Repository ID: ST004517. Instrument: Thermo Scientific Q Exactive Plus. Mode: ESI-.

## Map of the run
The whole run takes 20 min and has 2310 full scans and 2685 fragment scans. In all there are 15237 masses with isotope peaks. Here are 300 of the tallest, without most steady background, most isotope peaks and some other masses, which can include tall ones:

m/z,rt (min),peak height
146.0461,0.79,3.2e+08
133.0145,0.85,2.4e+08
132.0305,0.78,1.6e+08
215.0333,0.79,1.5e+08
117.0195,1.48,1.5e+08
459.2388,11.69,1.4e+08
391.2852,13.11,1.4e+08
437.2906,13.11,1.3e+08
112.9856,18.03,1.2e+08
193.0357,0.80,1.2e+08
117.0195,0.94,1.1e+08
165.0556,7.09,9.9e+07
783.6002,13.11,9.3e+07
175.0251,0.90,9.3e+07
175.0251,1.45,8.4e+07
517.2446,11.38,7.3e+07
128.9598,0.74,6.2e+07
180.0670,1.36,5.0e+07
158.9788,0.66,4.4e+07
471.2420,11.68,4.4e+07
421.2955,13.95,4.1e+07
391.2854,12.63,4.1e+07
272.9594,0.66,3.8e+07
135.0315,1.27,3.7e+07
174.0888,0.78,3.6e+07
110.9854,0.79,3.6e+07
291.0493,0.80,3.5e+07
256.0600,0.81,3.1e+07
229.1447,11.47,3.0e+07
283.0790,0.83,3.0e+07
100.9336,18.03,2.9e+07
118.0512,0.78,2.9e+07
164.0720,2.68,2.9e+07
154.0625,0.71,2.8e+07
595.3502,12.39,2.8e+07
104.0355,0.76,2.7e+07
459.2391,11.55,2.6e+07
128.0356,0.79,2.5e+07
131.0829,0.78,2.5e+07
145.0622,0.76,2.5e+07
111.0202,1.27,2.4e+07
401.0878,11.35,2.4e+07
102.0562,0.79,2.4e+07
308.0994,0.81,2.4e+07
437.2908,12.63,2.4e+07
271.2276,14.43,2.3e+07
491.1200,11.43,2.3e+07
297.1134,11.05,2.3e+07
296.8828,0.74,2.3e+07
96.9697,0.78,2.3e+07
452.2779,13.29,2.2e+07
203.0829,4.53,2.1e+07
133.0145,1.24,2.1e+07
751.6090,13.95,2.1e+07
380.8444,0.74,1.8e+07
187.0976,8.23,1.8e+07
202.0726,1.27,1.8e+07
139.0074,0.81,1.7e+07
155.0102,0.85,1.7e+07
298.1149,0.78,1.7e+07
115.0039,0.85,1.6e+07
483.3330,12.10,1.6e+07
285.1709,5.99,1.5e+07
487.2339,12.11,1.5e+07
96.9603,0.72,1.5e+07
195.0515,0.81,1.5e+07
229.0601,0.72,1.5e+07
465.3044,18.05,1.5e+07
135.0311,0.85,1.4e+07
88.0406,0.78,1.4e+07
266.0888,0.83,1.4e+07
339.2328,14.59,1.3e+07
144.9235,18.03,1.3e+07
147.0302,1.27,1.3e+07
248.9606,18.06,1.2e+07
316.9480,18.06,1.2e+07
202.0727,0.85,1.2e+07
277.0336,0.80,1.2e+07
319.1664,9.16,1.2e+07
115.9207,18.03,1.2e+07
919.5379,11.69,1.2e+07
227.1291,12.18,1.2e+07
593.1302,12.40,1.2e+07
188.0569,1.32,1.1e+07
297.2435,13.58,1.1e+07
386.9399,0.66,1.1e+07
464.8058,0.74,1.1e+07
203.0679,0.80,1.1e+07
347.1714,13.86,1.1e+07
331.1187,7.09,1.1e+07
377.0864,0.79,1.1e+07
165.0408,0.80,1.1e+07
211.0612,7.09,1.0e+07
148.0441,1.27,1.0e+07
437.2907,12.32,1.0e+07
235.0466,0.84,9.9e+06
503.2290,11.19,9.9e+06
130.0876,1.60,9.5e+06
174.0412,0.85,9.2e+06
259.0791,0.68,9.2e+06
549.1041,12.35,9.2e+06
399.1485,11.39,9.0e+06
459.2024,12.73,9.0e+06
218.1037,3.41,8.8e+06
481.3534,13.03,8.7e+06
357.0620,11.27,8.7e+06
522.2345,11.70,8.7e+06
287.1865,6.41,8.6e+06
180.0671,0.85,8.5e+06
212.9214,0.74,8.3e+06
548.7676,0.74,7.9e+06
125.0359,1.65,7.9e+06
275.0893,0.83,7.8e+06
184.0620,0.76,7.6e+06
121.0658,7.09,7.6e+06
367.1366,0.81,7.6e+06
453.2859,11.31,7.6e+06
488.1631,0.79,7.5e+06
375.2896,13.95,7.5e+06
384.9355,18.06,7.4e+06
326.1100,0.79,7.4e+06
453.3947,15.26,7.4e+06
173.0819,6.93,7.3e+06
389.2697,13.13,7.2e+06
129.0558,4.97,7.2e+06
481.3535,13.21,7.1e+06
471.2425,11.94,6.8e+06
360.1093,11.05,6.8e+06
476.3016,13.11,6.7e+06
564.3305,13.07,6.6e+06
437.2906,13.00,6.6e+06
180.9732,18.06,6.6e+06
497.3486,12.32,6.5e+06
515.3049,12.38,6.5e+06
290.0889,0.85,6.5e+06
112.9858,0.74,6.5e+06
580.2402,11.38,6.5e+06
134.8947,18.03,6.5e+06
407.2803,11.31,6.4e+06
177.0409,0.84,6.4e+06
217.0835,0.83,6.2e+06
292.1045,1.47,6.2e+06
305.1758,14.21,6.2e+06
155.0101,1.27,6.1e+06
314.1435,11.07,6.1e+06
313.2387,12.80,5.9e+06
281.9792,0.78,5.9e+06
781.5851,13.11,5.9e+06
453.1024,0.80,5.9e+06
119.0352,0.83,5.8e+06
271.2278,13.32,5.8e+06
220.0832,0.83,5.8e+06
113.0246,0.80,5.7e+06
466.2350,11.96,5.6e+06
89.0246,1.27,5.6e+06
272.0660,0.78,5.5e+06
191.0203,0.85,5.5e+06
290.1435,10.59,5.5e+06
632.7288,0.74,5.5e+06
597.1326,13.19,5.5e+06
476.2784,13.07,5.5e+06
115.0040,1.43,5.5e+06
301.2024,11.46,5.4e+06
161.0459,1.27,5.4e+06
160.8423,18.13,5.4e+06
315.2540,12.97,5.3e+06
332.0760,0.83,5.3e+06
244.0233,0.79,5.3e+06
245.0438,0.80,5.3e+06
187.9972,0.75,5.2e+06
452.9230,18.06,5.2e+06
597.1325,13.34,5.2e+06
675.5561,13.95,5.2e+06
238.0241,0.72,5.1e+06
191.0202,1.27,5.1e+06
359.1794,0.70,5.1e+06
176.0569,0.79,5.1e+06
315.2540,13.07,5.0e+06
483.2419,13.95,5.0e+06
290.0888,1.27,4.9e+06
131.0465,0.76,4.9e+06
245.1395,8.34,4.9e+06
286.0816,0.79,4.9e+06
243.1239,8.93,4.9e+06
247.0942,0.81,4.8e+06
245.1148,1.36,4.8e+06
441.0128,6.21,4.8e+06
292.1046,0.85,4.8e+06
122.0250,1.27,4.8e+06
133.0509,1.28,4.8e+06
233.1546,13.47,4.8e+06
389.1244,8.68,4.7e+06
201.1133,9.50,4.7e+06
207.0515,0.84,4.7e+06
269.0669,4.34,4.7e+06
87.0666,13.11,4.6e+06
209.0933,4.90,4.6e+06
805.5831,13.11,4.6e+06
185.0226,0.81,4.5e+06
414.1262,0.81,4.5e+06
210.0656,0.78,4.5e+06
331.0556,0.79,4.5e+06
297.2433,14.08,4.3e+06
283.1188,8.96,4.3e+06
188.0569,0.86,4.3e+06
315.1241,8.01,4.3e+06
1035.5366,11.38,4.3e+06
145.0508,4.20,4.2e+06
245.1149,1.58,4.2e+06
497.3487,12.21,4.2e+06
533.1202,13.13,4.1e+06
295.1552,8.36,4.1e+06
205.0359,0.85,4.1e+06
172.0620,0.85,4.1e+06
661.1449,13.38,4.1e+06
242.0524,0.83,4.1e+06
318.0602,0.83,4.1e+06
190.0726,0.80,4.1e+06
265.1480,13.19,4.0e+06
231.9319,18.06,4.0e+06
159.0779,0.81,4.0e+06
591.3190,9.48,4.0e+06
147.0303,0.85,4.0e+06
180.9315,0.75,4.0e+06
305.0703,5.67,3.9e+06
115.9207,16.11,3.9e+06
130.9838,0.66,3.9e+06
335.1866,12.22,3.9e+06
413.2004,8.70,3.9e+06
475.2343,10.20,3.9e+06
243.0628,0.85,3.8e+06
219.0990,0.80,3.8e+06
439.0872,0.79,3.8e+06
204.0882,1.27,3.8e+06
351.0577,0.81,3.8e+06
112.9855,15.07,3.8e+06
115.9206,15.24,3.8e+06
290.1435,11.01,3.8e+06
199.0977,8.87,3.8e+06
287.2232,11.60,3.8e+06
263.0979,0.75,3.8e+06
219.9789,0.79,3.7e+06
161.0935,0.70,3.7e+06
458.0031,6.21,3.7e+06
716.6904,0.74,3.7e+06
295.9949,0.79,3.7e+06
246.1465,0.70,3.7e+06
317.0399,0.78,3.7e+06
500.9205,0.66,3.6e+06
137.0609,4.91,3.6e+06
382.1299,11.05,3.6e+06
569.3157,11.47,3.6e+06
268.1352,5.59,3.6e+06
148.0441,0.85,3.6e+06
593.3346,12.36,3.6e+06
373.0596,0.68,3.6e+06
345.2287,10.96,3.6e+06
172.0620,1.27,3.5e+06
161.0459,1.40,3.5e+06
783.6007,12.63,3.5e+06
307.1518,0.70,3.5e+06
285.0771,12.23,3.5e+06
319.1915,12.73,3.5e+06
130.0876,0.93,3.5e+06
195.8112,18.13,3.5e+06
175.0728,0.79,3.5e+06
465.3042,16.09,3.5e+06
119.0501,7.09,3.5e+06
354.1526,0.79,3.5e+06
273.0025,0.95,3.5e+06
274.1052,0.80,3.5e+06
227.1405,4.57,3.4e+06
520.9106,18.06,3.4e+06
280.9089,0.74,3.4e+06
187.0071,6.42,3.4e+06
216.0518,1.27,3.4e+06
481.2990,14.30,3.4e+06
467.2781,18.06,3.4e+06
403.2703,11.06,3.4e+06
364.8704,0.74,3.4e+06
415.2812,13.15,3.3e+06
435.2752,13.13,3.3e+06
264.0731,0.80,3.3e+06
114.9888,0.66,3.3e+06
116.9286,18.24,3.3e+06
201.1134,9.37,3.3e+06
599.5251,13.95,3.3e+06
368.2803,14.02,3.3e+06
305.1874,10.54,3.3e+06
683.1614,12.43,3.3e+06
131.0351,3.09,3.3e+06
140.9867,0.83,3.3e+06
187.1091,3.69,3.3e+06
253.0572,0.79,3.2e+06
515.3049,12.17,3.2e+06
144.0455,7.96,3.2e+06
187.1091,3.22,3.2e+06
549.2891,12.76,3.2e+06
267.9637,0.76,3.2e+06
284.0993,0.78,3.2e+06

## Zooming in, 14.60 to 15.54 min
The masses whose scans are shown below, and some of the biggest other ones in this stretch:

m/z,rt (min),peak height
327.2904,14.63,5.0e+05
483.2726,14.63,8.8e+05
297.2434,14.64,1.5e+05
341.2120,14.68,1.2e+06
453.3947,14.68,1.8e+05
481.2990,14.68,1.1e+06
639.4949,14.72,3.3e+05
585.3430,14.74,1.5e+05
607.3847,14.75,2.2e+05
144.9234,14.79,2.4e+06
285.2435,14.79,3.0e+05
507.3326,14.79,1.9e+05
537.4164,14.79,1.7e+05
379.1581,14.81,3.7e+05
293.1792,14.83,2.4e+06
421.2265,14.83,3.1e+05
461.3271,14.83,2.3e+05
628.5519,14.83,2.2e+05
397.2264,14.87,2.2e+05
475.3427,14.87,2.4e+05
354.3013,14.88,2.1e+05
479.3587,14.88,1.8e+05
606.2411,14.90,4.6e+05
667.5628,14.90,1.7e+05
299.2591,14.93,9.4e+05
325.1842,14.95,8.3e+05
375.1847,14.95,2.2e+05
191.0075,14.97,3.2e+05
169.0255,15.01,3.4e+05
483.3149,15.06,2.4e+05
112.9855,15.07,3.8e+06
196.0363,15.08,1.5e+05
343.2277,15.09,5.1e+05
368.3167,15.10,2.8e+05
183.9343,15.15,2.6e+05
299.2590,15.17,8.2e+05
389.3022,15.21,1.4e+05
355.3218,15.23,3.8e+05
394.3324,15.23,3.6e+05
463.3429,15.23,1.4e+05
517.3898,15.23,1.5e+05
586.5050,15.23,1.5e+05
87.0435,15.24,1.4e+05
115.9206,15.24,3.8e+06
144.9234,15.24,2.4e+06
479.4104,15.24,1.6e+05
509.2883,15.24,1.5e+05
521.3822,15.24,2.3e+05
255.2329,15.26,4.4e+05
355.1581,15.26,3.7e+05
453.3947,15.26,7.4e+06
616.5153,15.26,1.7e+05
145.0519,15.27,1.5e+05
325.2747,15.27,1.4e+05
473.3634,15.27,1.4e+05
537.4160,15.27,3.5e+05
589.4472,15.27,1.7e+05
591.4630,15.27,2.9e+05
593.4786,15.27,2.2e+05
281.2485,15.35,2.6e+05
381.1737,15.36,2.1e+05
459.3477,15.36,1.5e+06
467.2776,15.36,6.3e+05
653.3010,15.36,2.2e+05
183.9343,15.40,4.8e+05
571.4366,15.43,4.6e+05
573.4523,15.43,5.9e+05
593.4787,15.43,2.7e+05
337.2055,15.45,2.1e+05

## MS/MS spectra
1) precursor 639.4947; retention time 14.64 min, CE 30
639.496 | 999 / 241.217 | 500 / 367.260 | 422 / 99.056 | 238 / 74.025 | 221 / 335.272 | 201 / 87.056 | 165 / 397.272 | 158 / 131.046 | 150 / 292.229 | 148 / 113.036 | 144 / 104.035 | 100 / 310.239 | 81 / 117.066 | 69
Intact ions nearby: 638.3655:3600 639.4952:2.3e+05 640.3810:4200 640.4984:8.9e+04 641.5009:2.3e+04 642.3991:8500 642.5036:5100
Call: Ion C36H67N2O7-, likely [M-H]- of C36H68N2O7; structure open. Likely class: Carboxylic acids and derivatives.
Chance of each structure for C36H68N2O7 [M-H]-: CC(C)CCCCCCCCCCCC(=O)OC(CCCCCCCCCCC(C)C)CC(=O)NCC(=O)NC(CO)C(=O)O, p=0.24 | NAGlySer 15:0/16:0, CCCCCCCCCCCCCCC(=O)OC(CCCCCCCC)CCCCCCC(=O)NCC(=O)NC(CO)C(=O)O, p=0.16 | Topostin D (D640), CCCCCCCCCCCCCC(CC(=O)NCC(=O)NC(CO)C(=O)O)OC(=O)CCCCCCCCCCCC(C)C, p=0.08 | not listed, p=0.52
Annotated peaks: 639.496: C36H67N2O7- precursor | 397.272: C21H37N2O5- | 367.260: C20H35N2O4- | 335.272: C20H35N2O2- | 310.239: C18H32NO3- | 292.229: C18H30NO2- | 241.217: C15H29O2- | 131.046: C4H7N2O3- | 117.066: C4H9N2O2- | 113.036: C4H5N2O2- | 104.035: C3H6NO3- | 99.056: C4H7N2O- | 87.056: C3H7N2O- | 74.025: C2H4NO2-

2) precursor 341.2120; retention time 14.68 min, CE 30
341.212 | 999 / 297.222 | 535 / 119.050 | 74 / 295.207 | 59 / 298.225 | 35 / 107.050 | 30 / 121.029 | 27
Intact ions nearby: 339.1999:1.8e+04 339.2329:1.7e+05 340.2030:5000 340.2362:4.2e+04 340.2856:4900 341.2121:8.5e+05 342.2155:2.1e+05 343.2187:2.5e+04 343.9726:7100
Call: The ion is C22H29O3-.
Annotated peaks: 341.212: C22H29O3- precursor | 297.222: C21H29O- (loss of CO2) | 295.207: C21H27O- (loss of CH2O2) | 121.029: C7H5O2- | 119.050: C8H7O- | 107.050: C7H7O-

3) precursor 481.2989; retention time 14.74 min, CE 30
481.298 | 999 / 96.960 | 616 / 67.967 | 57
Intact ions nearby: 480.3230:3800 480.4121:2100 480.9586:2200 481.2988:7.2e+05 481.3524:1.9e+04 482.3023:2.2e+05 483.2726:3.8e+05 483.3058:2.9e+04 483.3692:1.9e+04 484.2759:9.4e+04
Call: Ion C27H45O5S-, likely [M-H]- of C27H46O5S; structure open. Likely class: Steroids and steroid derivatives.
Chance of each structure for C27H46O5S [M-H]-: larsucosterol, CC(CCCC(C)(C)O)C1CCC2C3CC=C4CC(OS(=O)(=O)O)CCC4(C)C3CCC12C, p=0.43 | hydroxycholesterol 3-sulfate, CC(C)C(O)CCC(C)C1CCC2C3CC=C4CC(OS(=O)(=O)O)CCC4(C)C3CCC12C, p=0.08 | hydroxycholesterol 24-sulfate, CC(C)C(CCC(C)C1CCC2C3CC=C4CC(O)CCC4(C)C3CCC12C)OS(=O)(=O)O, p=0.07 | 26-hydroxycholesterol 3-sulfate, CC(CO)CCCC(C)C1CCC2C3CC=C4CC(OS(=O)(=O)O)CCC4(C)C3CCC12C, p=0.04 | CC(C)CCCC(C)C1CCC2C3CC4OC45CC(OS(=O)(=O)O)CCC5(C)C3CCC12C, p=0.04 | not listed, p=0.34
Annotated peaks: 481.298: C27H45O5S- precursor | 96.960: HO4S-

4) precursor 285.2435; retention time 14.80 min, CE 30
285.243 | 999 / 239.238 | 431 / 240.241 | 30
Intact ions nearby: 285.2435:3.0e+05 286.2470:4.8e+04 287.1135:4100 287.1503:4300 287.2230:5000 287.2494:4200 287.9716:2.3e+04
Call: The ion is C17H33O3-.
Annotated peaks: 285.243: C17H33O3- precursor | 239.238: C16H31O- (loss of CH2O2)

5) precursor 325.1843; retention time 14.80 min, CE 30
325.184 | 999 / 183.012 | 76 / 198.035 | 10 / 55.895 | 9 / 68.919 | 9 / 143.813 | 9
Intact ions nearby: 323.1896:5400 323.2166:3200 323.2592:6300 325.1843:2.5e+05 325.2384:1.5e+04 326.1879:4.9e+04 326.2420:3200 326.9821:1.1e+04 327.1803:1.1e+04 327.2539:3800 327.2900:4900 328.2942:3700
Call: Ion C18H29O3S-, likely [M-H]- of C18H30O3S; structure open. Likely class: Benzene and substituted derivatives.
Chance of each structure for C18H30O3S [M-H]-: 4-dodecan-3-ylbenzenesulfonic acid, CCCCCCCCCC(CC)c1ccc(S(=O)(=O)O)cc1, p=0.37 | Dodecylbenzenesulfonic acid, CCCCCCCCCCCCc1ccc(S(=O)(=O)O)cc1, p=0.15 | 2-dodecylbenzenesulfonic acid, CCCCCCCCCCCCc1ccccc1S(=O)(=O)O, p=0.05 | 4-(4,6,8-trimethylnonan-3-yl)benzenesulfonic acid, CCC(c1ccc(S(=O)(=O)O)cc1)C(C)CC(C)CC(C)C, p=0.04 | not listed, p=0.39
Annotated peaks: 325.184: C18H29O3S- precursor | 198.035: C9H10O3S-• | 183.012: C8H7O3S- (loss of C10H22)

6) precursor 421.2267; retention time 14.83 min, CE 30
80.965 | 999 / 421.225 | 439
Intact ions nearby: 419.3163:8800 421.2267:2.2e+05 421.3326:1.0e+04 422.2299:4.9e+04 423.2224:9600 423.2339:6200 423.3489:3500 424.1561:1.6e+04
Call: Ion C20H37O7S-, likely [M-H]- of C20H38O7S; structure open. Likely class: Fatty Acyls. This scan alone may not settle the call.
Chance of each structure for C20H38O7S [M-H]-: Docusate, CCCCC(CC)COC(=O)CC(C(=O)OCC(CC)CCCC)S(=O)(=O)O, p=0.27 | 1,4-dioctoxy-1,4-dioxobutane-2-sulfonic acid, CCCCCCCCOC(=O)CC(C(=O)OCCCCCCCC)S(=O)(=O)O, p=0.08 | not listed, p=0.65
Annotated peaks: 421.225: C20H37O7S- precursor | 80.965: HO3S-

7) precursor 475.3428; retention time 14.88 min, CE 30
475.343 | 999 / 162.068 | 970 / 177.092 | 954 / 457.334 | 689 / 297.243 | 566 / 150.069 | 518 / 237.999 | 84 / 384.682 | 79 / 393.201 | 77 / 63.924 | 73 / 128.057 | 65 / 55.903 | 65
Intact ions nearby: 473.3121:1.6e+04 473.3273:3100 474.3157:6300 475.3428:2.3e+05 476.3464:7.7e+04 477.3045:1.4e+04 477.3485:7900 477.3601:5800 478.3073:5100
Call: The ion is C29H47O5-. Likely class: Prenol lipids.
Annotated peaks: 475.343: C29H47O5- precursor | 457.334: C29H45O4- (loss of H2O) | 297.243: C18H33O3- (loss of C11H14O2) | 177.092: C11H13O2- | 162.068: C10H10O2-• | 150.069: C9H10O2-•

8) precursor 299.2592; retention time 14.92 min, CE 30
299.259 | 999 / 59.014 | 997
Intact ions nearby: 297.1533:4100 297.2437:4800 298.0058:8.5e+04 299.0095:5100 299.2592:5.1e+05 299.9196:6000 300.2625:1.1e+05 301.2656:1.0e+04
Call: The ion is C18H35O3-.
Annotated peaks: 299.259: C18H35O3- precursor | 59.014: C2H3O2-

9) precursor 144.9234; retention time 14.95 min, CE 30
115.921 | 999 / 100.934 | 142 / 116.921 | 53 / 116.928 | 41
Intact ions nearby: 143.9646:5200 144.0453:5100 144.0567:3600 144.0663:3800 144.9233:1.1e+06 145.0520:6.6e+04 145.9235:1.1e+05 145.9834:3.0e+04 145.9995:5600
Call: Likely inorganic or metal-containing ion.

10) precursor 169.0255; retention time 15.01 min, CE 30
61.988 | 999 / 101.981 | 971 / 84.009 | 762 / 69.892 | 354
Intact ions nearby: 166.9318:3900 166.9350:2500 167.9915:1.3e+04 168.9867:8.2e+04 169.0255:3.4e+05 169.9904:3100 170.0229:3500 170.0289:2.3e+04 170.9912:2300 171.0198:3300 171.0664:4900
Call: Tentative composition C6H5N2O4-.
Annotated peaks: 84.009: C3H2NO2- (loss of C3H3NO2)

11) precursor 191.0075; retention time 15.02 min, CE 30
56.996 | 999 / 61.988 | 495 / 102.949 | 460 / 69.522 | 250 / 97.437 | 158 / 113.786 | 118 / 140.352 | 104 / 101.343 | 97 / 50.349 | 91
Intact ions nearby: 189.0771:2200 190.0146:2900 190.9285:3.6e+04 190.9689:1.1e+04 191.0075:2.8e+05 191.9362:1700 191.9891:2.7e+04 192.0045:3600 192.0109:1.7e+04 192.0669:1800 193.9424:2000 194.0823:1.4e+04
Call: Tentative composition C6H4N2NaO4-. Another ion of the same compound would help confirm this.

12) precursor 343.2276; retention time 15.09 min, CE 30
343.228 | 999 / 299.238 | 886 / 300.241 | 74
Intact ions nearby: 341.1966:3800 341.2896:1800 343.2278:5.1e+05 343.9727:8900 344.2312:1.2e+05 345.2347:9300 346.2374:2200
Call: Ion C22H31O3-, likely [M-H]- of C22H32O3; structure open.
Annotated peaks: 343.228: C22H31O3- precursor | 299.238: C21H31O- (loss of CO2)

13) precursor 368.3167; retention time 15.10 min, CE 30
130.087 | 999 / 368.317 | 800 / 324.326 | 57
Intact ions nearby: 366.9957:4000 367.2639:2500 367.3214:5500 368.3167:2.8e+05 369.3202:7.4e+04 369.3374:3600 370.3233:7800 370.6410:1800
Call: Tentatively Leu-C16:0, CCCCCCCCCCCCCCCC(=O)NC(CC(C)C)C(=O)O or a related isomer (C22H43NO3, [M-H]-). Likely class: Carboxylic acids and derivatives.
Annotated peaks: 368.317: C22H42NO3- precursor | 324.326: C21H42NO- (loss of CO2) | 130.087: C6H12NO2-

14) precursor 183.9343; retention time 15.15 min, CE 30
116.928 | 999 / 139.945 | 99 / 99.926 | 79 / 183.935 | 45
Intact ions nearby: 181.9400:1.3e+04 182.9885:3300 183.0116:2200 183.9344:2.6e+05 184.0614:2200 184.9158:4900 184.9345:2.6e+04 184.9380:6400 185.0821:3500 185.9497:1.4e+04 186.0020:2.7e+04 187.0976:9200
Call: Likely inorganic or metal-containing ion.

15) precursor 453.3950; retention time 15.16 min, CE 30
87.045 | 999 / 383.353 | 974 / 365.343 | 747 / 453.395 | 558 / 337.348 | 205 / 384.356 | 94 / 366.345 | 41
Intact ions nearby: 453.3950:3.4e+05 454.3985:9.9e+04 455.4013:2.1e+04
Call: The ion is C28H53O4-. Likely class: Fatty Acyls.
Annotated peaks: 453.395: C28H53O4- precursor | 383.353: C24H47O3- (loss of C4H6O) | 365.343: C24H45O2- (loss of C4H8O2) | 337.348: C23H45O- (loss of C5H8O3) | 87.045: C4H7O2-

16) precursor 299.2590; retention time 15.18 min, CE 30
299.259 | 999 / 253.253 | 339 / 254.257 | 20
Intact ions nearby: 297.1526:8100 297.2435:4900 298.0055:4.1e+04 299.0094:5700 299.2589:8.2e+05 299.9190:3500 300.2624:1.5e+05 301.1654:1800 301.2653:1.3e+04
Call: The ion is C18H35O3-. Likely class: Fatty Acyls.
Annotated peaks: 299.259: C18H35O3- precursor | 253.253: C17H33O- (loss of CH2O2)

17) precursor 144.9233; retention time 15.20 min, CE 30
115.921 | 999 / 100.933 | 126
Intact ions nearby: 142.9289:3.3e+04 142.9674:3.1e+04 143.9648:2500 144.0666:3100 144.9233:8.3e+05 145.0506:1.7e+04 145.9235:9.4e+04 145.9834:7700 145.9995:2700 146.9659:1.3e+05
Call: Likely inorganic or metal-containing ion.

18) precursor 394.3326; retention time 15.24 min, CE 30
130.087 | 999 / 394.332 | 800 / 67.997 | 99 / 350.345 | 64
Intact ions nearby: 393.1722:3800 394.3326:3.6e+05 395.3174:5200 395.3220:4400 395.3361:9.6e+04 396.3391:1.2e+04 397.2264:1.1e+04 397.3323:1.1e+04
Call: Ion C24H44NO3-, likely [M-H]- of C24H45NO3; structure open. Likely class: Carboxylic acids and derivatives.
Annotated peaks: 394.332: C24H44NO3- precursor | 130.087: C6H12NO2-

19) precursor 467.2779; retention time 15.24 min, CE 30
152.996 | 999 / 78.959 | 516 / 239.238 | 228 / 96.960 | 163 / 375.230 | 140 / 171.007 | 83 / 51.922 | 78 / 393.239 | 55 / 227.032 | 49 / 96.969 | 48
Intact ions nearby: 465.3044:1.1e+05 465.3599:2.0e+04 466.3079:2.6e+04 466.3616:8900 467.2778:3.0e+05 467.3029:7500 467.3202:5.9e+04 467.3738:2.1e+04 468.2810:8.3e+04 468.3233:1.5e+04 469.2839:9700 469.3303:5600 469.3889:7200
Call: LPG O-16:1, C22H45O8P, [M-H]- (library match). Double-bond position and branching are not determined. Class: ether lysophosphatidylglycerol.
Annotated peaks: 393.239: C19H38O6P- (loss of C3H6O2) | 375.230: C19H36O5P- (loss of C3H8O3) | 239.238: C16H31O- | 227.032: C6H12O7P- | 171.007: C3H8O6P- | 152.996: C3H6O5P- | 96.969: H2O4P- | 78.959: O3P-

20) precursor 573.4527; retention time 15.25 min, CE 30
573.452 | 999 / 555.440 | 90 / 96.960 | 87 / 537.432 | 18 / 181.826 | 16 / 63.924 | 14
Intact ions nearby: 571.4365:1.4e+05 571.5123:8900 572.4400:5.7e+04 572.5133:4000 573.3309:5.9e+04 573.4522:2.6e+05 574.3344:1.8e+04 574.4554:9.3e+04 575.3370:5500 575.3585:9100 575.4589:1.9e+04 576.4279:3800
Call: Tentative composition C36H61O5-.

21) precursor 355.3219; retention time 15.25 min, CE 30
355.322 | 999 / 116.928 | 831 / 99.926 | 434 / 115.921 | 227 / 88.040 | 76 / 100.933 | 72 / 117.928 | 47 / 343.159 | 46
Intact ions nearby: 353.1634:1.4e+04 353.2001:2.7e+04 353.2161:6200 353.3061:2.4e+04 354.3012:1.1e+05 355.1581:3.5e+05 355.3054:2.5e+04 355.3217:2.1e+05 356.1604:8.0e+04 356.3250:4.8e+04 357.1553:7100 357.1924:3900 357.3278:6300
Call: Tentative composition C22H43O3-. The spectrum may be mixed.

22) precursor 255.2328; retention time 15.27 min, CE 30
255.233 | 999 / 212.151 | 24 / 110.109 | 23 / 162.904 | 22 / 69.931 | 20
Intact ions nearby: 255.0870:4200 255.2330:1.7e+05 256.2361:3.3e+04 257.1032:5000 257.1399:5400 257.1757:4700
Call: Tentative composition C16H31O2-.

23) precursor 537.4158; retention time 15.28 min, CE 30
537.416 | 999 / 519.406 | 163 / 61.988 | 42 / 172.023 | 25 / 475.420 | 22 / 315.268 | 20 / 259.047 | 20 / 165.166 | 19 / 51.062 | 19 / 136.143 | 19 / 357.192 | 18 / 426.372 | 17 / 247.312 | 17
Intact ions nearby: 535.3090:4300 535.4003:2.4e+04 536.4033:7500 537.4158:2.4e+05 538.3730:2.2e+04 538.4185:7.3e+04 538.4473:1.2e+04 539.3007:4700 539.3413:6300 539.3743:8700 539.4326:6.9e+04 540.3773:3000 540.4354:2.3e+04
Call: Tentative composition C32H57O6-.
Annotated peaks: 537.416: C32H57O6- precursor | 519.406: C32H55O5- (loss of H2O) | 315.268: C22H35O- | 165.166: C12H21-

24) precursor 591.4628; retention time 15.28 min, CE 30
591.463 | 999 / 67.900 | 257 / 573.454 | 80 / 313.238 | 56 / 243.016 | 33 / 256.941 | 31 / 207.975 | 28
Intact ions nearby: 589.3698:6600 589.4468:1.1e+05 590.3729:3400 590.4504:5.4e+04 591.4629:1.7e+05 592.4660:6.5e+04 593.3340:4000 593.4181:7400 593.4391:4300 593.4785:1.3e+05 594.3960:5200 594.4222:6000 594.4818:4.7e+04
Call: Tentative composition C36H63O6-.

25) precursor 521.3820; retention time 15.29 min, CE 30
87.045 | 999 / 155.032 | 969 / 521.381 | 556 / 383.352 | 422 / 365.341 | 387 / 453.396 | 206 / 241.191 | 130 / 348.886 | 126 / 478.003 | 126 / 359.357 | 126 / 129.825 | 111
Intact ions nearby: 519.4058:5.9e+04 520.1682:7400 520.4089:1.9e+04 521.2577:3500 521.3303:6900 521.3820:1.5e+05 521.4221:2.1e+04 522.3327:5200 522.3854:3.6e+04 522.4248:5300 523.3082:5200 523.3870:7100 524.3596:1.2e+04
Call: Tentative composition C29H54NaO6-. Another ion of the same compound would help confirm this.
Annotated peaks: 521.381: C29H54NaO6- precursor | 453.396: C28H53O4- (loss of CHNaO2) | 383.352: C24H47O3- (loss of C5H7NaO3) | 155.032: C5H8NaO4- | 87.045: C4H7O2-

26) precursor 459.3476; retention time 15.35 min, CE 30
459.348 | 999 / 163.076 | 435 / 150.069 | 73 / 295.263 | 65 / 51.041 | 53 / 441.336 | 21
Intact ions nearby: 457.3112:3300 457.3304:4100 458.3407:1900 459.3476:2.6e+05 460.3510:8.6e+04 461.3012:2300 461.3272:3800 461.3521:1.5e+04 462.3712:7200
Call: Tentatively 13'-carboxy-alpha-tocopherol, Cc1c(C)c2c(c(C)c1O)CCC(C)(CCCC(C)CCCC(C)CCCC(C)C(=O)O)O2 or a related isomer (C29H48O4, [M-H]-). Likely class: Prenol lipids.
Annotated peaks: 459.348: C29H47O4- precursor | 441.336: C29H45O3- (loss of H2O) | 295.263: C19H35O2- (loss of C10H12O2) | 163.076: C10H11O2- | 150.069: C9H10O2-•

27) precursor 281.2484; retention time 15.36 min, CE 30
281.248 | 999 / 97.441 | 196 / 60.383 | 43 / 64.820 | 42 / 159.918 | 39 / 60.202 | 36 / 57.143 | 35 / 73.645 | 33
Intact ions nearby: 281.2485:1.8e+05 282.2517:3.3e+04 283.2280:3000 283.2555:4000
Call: Tentative composition C18H33O2-. This scan alone may not settle the call.

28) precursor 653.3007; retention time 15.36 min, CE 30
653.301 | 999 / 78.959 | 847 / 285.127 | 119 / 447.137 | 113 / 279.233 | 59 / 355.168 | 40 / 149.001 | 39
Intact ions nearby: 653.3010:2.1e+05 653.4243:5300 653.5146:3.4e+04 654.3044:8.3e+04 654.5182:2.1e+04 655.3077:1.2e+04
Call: Tentative composition C33H51O9P2-.
Annotated peaks: 653.301: C33H51O9P2- precursor | 285.127: C14H22O4P- | 279.233: C18H31O2- | 149.001: C4H6O4P- | 78.959: O3P-

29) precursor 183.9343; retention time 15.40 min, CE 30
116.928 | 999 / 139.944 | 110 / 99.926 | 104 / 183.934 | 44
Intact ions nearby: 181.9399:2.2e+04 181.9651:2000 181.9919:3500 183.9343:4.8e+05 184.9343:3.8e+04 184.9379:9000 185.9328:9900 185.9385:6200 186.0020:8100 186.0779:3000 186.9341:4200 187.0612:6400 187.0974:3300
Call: Likely inorganic or metal-containing ion.

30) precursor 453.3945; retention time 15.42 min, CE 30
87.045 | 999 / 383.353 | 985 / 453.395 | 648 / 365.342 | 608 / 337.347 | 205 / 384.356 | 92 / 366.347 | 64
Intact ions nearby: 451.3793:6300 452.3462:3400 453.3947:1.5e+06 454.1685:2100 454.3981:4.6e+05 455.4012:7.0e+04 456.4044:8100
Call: The ion is C28H53O4-. Likely class: Fatty Acyls.
Annotated peaks: 453.395: C28H53O4- precursor | 383.353: C24H47O3- (loss of C4H6O) | 365.342: C24H45O2- (loss of C4H8O2) | 337.347: C23H45O- (loss of C5H8O3) | 87.045: C4H7O2-

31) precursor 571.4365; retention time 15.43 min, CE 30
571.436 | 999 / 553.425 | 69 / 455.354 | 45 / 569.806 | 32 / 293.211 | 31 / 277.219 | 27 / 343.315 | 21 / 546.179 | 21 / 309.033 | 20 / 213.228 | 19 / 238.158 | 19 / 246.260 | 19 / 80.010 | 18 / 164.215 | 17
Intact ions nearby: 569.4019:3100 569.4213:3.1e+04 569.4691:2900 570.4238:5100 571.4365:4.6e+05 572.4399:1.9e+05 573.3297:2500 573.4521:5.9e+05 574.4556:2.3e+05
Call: Tentative composition C36H59O5-.

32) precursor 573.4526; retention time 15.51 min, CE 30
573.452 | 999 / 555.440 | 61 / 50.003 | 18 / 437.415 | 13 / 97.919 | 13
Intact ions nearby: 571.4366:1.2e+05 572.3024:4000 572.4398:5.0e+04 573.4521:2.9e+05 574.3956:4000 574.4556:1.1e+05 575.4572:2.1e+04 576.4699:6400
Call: Tentative composition C36H61O5-.
Chance of each structure for C36H62O5 [M-H]-: CCCCCCCCC12OC(C)(CCC=C(C)CCCC(C)(O)CCCC(C)C(=O)O)CCC1=CC(O)C(C)=C2C, p=0.28 | CCCCCCCCOC1=C(C)C(C)C(O)C=C1CCC(C)CCCC(C)(O)CCCC(C)=CCC=C(C)C(=O)O, p=0.05 | not listed, p=0.67
Annotated peaks: 573.452: C36H61O5- precursor | 555.440: C36H59O4- (loss of H2O) | 437.415: C32H53- (loss of C4H8O5)

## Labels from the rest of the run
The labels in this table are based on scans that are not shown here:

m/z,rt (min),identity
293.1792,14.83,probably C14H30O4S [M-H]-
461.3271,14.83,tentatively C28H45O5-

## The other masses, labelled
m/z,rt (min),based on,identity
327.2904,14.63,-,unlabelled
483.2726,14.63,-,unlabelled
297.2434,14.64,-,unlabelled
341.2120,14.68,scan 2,C22H29O3-
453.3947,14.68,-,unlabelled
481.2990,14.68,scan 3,probably C27H46O5S [M-H]-
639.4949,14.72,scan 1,probably C36H68N2O7 [M-H]-
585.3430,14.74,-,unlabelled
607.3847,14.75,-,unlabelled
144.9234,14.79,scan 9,probably an inorganic or metal-containing ion
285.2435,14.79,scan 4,C17H33O3-
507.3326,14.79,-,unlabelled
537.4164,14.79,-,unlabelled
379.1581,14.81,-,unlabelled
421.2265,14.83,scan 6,probably C20H38O7S [M-H]-
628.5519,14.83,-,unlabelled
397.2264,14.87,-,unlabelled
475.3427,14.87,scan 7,C29H47O5-
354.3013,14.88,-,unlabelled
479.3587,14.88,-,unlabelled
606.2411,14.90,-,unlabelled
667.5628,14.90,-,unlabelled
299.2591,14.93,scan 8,C18H35O3-
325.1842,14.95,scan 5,probably C18H30O3S [M-H]-
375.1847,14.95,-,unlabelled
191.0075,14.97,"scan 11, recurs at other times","tentatively C6H4N2NaO4- (perhaps background, or a peak's tail)"
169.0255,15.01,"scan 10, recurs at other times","tentatively C6H5N2O4- (perhaps background, or a peak's tail)"
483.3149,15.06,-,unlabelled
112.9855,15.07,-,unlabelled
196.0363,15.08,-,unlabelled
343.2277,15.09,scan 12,probably C22H32O3 [M-H]-
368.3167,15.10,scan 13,"tentatively Leu-C16:0 or an isomer, C22H43NO3 [M-H]-"
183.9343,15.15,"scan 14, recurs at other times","probably an inorganic or metal-containing ion (perhaps background, or a peak's tail)"
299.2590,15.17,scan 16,C18H35O3-
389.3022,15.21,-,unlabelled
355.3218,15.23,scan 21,tentatively C22H43O3- (the spectrum may be mixed)
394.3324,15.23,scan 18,probably C24H45NO3 [M-H]-
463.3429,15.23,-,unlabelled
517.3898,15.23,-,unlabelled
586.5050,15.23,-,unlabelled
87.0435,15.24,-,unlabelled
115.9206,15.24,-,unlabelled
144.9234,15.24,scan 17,probably an inorganic or metal-containing ion
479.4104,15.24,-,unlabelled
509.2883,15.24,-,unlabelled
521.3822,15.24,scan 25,tentatively C29H54NaO6-
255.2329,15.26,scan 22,tentatively C16H31O2-
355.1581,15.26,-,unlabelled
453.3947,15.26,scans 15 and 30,C28H53O4-
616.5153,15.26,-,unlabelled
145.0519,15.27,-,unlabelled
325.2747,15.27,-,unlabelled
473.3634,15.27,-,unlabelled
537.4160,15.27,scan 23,tentatively C32H57O6-
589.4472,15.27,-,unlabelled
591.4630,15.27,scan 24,tentatively C36H63O6-
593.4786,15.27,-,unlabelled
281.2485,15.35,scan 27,tentatively C18H33O2-
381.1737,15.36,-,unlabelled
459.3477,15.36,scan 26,"tentatively 13'-carboxy-alpha-tocopherol or an isomer, C29H48O4 [M-H]-"
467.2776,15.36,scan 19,"putatively LPG O-16:1, C22H45O8P [M-H]-"
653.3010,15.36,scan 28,tentatively C33H51O9P2-
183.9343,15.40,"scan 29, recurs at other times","probably an inorganic or metal-containing ion (perhaps background, or a peak's tail)"
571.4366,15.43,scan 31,tentatively C36H59O5-
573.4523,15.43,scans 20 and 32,tentatively C36H61O5-
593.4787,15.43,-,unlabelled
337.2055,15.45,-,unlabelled